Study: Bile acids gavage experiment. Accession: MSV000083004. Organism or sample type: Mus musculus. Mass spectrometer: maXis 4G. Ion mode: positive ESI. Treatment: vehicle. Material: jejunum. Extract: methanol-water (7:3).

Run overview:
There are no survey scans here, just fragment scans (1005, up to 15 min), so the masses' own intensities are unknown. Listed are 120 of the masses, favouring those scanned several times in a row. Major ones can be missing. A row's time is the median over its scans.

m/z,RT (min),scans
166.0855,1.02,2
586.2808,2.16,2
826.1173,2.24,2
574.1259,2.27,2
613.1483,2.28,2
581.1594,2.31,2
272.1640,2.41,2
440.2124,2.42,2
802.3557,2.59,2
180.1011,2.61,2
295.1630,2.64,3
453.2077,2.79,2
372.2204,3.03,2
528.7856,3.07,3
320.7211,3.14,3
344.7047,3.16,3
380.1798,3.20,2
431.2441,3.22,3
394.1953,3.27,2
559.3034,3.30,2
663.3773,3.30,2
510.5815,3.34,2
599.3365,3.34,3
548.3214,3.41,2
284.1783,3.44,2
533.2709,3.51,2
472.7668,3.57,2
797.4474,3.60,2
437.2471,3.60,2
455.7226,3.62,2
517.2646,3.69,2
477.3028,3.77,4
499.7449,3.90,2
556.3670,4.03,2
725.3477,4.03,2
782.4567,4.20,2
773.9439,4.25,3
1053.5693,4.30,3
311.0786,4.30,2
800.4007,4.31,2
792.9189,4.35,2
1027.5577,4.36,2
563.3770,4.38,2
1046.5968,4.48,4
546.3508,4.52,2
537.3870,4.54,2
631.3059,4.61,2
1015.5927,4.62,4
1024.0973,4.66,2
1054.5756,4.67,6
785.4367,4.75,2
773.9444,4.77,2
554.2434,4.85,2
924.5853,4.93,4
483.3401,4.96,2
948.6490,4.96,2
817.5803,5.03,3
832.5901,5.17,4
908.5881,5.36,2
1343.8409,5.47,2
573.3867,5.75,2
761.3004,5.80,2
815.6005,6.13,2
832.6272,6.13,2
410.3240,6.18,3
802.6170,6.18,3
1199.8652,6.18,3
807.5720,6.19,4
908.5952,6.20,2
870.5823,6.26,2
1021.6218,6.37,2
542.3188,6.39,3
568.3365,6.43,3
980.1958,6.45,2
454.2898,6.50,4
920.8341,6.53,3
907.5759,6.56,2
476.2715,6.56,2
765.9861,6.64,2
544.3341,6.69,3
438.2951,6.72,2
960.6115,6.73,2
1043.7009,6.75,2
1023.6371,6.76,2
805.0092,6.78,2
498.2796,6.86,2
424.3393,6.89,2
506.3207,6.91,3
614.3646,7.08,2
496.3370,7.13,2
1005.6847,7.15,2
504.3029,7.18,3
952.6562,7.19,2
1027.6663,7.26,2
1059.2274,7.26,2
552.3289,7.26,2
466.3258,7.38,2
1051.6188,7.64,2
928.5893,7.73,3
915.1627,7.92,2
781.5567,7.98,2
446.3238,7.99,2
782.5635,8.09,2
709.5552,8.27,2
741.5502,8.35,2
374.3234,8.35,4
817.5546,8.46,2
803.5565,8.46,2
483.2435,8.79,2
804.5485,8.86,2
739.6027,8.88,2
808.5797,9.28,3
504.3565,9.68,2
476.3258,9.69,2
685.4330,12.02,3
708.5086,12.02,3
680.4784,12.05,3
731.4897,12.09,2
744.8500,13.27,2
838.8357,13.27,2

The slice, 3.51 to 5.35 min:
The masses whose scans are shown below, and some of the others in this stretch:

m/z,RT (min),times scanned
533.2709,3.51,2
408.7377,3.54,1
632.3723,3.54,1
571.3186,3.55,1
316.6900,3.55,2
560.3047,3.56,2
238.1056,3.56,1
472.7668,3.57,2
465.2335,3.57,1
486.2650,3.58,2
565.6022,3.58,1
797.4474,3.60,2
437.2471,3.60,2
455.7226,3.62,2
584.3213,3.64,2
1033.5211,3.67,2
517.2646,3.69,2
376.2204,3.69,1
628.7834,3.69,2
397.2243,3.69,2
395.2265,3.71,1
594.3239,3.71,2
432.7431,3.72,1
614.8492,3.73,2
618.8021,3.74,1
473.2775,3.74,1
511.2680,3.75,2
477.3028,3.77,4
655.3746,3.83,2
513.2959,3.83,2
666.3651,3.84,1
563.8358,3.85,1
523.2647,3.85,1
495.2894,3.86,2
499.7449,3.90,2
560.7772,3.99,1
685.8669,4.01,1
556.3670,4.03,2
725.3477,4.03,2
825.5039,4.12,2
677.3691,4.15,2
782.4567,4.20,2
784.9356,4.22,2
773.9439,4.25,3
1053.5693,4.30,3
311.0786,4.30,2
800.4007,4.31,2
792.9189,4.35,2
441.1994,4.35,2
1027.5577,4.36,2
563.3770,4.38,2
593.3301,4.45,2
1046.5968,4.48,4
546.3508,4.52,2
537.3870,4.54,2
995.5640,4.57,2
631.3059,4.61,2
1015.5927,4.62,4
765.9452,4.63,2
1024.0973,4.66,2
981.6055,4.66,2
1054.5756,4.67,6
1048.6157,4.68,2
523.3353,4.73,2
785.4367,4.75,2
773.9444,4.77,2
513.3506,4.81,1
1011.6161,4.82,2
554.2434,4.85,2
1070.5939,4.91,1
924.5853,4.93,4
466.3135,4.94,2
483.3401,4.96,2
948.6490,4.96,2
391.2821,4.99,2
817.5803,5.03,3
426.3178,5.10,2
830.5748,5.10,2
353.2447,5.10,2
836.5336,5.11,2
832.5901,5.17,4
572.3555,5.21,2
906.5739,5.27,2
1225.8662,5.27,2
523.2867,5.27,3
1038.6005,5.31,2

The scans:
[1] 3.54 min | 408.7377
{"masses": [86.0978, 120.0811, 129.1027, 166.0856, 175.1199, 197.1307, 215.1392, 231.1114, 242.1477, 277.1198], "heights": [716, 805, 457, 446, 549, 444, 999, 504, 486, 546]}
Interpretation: Small ions: 129.1027 C6H13N2O+, 120.0811 C8H10N+.

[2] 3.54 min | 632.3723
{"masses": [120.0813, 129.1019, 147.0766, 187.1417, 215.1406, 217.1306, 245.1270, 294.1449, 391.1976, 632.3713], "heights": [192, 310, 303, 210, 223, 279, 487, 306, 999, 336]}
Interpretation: Tentative composition C31H50N7O7+.
Peak formulas, by exact mass: m/z 120.0813 C8H10N+ | m/z 129.1019 C6H13N2O+ | m/z 147.0766 C5H11N2O3+ | m/z 215.1406 C13H17N3+• | m/z 245.1270 C12H15N5O+• | m/z 391.1976 C19H27N4O5+ | m/z 632.3713 precursor
Candidates for C31H49N7O7 [M+H]+, with the chance of each: CCC(C)C(N)C(=O)NC(CCCCN)C(=O)N1CCCC1C(=O)NC(Cc1ccccc1)C(=O)NC(CCC(N)=O)C(=O)O (in silico), p=12% | none of these, p=88%

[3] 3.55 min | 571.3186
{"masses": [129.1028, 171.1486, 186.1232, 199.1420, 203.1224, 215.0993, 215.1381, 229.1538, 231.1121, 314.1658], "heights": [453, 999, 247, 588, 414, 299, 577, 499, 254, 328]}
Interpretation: Small ions: 129.1028 C6H13N2O+.

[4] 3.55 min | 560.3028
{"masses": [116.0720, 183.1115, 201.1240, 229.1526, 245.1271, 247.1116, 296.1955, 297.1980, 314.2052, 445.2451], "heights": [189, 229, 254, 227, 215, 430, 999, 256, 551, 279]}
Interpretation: Not annotated.

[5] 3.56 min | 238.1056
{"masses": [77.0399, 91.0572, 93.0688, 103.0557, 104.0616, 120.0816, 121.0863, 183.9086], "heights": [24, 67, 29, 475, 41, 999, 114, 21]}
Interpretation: Tentative composition C12H16NO4+. This spectrum alone may not be enough to confirm it.
Peak formulas, by exact mass: m/z 120.0816 C8H10N+ (C4H6O4 lost)

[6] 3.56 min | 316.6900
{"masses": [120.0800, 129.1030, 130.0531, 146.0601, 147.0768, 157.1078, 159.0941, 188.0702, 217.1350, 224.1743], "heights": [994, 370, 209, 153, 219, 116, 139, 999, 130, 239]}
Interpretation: Not annotated.

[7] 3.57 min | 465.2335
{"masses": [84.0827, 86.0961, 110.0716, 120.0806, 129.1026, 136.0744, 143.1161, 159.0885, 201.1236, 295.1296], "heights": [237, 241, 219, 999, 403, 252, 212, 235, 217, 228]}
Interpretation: Small ions: 129.1026 C6H13N2O+, 120.0806 C8H10N+, 86.0961 C5H12N+.

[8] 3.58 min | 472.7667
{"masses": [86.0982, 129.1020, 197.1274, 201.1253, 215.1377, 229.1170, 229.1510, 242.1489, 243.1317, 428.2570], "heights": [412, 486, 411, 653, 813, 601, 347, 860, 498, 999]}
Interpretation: Small ions: 129.1020 C6H13N2O+.

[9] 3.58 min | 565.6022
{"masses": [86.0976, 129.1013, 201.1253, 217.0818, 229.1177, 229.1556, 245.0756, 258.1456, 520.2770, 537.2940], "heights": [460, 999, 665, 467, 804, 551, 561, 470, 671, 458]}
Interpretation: No annotation.

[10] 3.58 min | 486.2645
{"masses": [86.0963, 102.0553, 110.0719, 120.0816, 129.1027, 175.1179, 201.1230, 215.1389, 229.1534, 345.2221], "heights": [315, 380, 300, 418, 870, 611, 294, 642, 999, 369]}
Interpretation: Small ions: 129.1027 C6H13N2O+, 102.0553 C4H8NO2+, 86.0963 C5H12N+.

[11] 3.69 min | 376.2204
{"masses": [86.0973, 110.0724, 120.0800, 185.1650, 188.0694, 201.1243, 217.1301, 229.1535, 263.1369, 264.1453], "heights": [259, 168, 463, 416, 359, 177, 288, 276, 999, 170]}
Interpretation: C20H30N3O4+; most likely C20H29N3O4 as [M+H]+. No structure assigned.
Peak formulas, by exact mass: m/z 86.0973 C5H12N+ | m/z 120.0800 C8H10N+ | m/z 185.1650 C10H21N2O+ (C10H9NO3 lost) | m/z 188.0694 C11H10NO2+ (C9H20N2O2 lost) | m/z 229.1535 C11H21N2O3+ (C9H9NO lost) | m/z 264.1453 C14H20N2O3+•
Candidates for C20H29N3O4 [M+H]+, with the chance of each: Leu-Pro-Phe, CC(C)CC(N)C(=O)N1CCCC1C(=O)NC(Cc1ccccc1)C(=O)O, p=16% | CC(C)CC(N)C(=O)N1CCC(C(=O)NC(C(=O)O)c2ccccc2)CC1, p=13% | Leu-Phe-Pro, CC(C)CC(N)C(=O)NC(Cc1ccccc1)C(=O)N1CCCC1C(=O)O, p=6% | Phe-Pro-Ile, CCC(C)C(NC(=O)C1CCCN1C(=O)C(N)Cc1ccccc1)C(=O)O, p=5% | Ile-Pro-Phe, CCC(C)C(N)C(=O)N1CCCC1C(=O)NC(Cc1ccccc1)C(=O)O, p=5% | none of these, p=55%

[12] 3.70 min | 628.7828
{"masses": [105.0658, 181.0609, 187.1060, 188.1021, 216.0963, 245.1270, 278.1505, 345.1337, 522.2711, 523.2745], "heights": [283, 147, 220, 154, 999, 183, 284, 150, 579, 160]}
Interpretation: Small ions: 105.0658 C3H9N2O2+.

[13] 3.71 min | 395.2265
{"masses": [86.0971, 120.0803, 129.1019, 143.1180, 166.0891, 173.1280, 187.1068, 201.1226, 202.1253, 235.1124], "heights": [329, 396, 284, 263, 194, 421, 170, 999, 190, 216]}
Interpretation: Tentative formulas, best first: C19H31N4O5+, score 0.11. Small ions: 143.1180 C7H15N2O+, 120.0803 C8H10N+, 86.0971 C5H12N+.

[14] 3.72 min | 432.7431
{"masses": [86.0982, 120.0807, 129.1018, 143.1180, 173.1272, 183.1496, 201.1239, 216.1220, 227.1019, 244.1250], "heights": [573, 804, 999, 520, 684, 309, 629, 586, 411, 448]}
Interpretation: Small ions: 143.1180 C7H15N2O+, 120.0807 C8H10N+.

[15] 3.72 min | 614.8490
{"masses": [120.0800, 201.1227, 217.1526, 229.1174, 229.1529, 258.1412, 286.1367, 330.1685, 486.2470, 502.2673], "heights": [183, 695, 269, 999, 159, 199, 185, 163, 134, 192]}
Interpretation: Small ions: 120.0800 C8H10N+.

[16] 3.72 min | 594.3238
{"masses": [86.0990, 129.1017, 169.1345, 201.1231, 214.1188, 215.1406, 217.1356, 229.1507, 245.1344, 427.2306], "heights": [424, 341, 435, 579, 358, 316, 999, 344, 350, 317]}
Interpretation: Unknown.

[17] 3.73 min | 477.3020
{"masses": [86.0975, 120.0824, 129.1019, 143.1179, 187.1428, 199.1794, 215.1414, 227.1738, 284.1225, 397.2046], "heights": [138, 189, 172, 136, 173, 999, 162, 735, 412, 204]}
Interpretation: Small ions: 143.1179 C7H15N2O+.

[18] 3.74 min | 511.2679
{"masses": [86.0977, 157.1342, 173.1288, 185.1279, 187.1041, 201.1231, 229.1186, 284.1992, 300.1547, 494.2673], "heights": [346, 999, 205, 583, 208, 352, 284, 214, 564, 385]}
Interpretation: No annotation.

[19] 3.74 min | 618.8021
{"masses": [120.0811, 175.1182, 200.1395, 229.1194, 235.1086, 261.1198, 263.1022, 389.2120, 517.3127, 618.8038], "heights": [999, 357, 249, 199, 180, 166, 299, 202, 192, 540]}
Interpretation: Small ions: 120.0811 C8H10N+.

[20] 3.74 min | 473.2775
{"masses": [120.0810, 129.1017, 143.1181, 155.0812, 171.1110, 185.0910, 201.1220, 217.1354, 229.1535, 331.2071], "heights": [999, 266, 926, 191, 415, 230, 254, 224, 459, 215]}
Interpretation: Small ions: 155.0812 C7H11N2O2+, 143.1181 C7H15N2O+, 120.0810 C8H10N+.

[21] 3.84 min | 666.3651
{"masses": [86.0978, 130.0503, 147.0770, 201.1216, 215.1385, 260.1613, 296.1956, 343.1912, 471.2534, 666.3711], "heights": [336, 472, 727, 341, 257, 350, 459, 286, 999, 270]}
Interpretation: Small ions: 130.0503 C5H8NO3+.

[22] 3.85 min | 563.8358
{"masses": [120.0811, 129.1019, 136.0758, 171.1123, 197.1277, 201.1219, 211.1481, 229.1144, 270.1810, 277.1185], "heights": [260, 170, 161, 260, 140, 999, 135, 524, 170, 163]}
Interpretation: Small ions: 136.0758 C8H10NO+, 120.0811 C8H10N+.

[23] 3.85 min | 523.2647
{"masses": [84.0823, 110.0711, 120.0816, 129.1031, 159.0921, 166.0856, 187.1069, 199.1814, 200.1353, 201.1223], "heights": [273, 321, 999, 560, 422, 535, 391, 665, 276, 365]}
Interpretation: Small ions: 159.0921 C10H11N2+, 110.0711 C5H8N3+.

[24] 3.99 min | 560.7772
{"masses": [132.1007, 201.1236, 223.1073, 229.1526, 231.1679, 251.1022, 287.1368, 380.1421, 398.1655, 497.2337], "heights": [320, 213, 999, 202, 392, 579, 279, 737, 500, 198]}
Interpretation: Unassigned.

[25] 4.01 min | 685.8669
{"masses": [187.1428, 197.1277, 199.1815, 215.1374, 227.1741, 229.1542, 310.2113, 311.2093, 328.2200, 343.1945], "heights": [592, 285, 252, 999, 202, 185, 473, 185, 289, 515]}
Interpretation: Not annotated.

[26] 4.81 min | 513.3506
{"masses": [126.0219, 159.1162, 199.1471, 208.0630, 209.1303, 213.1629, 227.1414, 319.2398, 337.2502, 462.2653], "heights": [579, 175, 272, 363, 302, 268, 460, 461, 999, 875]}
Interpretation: Tentative composition C27H49N2O7+.

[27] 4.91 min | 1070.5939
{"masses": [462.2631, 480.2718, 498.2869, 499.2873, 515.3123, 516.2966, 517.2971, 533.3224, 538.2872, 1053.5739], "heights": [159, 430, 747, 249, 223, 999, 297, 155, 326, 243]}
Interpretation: Composition C52H93N3NaO14S2+; not identified further. Another ion of the same compound would help confirm this.
Peak formulas, by exact mass: m/z 1053.5739 C52H90N2NaO14S2+ (NH3 lost)

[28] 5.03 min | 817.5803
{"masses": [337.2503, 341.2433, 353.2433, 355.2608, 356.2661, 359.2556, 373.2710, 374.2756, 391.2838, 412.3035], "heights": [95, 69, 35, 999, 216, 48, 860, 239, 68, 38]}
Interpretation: Composition C48H81O10+; not identified further. A better scan would help confirm this.

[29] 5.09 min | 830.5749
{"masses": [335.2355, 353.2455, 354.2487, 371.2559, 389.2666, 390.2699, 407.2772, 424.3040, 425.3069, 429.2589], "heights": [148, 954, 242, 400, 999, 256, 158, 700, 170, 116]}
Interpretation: [2M+NH4]+ of C24H38O5; best candidate, uncertain: 3-alpha-7-beta-12-keto, CC(CCC(=O)O)C1CCC2C3C(O)CC4CC(O)CCC4(C)C3CC(=O)C12C. Another ion of the same compound would help confirm this.
Peak formulas, by exact mass: m/z 335.2355 C24H31O+ | m/z 353.2455 C24H33O2+ | m/z 371.2559 C24H35O3+ | m/z 389.2666 C24H37O4+ | m/z 407.2772 C24H39O5+ | m/z 424.3040 C24H42NO5+ | m/z 429.2589 C33H33+

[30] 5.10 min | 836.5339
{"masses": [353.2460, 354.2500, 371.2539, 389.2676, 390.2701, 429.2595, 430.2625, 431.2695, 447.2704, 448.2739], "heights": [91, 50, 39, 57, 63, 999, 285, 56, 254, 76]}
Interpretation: Tentative composition C48H76NaO10+. The selected precursor is its M+1 isotope peak.

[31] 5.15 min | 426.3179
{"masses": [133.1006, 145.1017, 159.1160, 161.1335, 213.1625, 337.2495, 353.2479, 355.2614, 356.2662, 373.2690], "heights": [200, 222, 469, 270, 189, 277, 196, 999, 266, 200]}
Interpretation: [M+NH4]+ of C24H40O5, probably Muricholic acid, CC(CCC(=O)O)C1CCC2C3C(O)C(O)C4CC(O)CCC4(C)C3CCC12C. Class: Steroids and steroid derivatives.
Peak formulas, by exact mass: m/z 133.1006 C10H13+ | m/z 145.1017 C11H13+ | m/z 159.1160 C12H15+ | m/z 355.2614 C24H35O2+
Candidates for C24H40O5 [M+NH4]+, with the chance of each: Muricholic acid, CC(CCC(=O)O)C1CCC2C3C(O)C(O)C4CC(O)CCC4(C)C3CCC12C, p=70% | CC(CCC(=O)O)C1CCC2C3C(O)CC4CC(O)CCC4(C)C3C(O)CC12C, p=5% | none of these, p=25%

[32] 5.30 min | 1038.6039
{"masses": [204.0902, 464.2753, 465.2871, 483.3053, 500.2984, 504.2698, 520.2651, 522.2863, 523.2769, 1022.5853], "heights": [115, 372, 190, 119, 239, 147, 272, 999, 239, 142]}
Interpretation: Composition C52H93N3NaO12S2+; not identified further. Another ion of the same compound would help confirm this. Much of the strong signal is not assigned to this ion.

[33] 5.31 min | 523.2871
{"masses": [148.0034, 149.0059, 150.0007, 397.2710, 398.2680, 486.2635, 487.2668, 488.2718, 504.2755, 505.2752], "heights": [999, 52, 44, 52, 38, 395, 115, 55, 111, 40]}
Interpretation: Tentative composition C26H45NNaO6S+. The selected precursor is its M+1 isotope peak.

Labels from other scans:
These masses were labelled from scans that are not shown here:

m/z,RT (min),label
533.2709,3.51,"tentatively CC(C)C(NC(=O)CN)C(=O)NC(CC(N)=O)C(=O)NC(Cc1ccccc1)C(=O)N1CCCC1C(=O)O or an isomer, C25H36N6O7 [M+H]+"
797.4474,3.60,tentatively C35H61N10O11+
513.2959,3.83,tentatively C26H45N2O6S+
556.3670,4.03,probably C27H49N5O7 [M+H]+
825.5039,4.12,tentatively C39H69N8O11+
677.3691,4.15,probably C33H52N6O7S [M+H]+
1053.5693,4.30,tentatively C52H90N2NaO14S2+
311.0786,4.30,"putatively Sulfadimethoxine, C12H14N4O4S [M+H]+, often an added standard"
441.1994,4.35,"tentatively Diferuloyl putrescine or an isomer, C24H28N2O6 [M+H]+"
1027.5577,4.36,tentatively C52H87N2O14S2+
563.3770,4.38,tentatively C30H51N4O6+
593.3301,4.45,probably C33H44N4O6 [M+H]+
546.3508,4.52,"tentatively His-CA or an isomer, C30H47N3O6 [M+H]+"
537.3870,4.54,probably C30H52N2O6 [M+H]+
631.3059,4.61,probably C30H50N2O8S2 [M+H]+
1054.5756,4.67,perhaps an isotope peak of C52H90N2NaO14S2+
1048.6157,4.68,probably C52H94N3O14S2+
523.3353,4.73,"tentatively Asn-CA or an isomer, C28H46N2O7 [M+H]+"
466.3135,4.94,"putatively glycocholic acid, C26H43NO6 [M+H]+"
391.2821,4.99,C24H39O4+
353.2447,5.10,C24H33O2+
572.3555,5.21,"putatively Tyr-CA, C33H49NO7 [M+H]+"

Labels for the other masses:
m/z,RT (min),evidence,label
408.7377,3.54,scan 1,not assigned
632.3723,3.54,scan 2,tentatively C31H50N7O7+
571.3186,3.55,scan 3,not assigned
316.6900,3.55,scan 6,not assigned
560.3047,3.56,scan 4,not assigned
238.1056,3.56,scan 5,tentatively C12H16NO4+
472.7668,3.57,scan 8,not assigned
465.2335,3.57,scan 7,not assigned
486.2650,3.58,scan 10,not assigned
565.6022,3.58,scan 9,not assigned
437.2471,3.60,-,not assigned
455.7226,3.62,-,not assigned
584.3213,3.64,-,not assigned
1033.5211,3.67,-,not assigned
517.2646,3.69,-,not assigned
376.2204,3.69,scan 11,probably C20H29N3O4 [M+H]+
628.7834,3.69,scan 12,not assigned
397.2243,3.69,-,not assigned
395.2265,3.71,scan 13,not assigned
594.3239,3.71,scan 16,not assigned
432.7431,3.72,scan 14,not assigned
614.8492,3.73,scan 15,not assigned
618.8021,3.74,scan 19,not assigned
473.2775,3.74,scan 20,not assigned
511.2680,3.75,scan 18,not assigned
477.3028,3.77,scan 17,not assigned
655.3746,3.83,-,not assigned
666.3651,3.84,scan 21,not assigned
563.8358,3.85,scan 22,not assigned
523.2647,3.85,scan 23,not assigned
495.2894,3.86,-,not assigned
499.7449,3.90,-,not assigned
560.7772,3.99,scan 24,not assigned
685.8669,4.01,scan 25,not assigned
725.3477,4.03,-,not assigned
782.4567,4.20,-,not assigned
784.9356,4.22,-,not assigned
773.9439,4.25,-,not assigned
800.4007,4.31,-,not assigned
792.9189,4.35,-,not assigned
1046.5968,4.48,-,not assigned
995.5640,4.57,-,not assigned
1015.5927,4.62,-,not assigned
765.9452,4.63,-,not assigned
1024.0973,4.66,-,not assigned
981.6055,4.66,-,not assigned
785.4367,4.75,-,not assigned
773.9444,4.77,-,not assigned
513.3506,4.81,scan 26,tentatively C27H49N2O7+
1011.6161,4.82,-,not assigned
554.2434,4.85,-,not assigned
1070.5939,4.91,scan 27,probably C52H93N3NaO14S2+
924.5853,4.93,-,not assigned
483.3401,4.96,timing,probably [M+NH4]+ of the molecule that gives 466.3135 (putatively glycocholic acid)
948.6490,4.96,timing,probably [2M+NH4]+ of the molecule that gives 466.3135 (putatively glycocholic acid)
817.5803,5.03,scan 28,probably C48H81O10+
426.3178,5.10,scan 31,"likely Muricholic acid, C24H40O5 [M+NH4]+"
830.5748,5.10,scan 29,"tentatively 3-alpha-7-beta-12-keto, C24H38O5 [2M+NH4]+"
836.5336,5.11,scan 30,perhaps an isotope peak of C48H76NaO10+
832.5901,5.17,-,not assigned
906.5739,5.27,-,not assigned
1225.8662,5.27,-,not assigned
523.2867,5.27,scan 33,perhaps an isotope peak of C26H45NNaO6S+
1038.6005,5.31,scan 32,probably C52H93N3NaO12S2+ (the spectrum may be mixed)

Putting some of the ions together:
- At 4.94 min, 3 masses probably come from one molecule, putatively glycocholic acid (C26H43NO6): 466.3135 [M+H]+, 483.3401 [M+NH4]+ and 948.6490 [2M+NH4]+.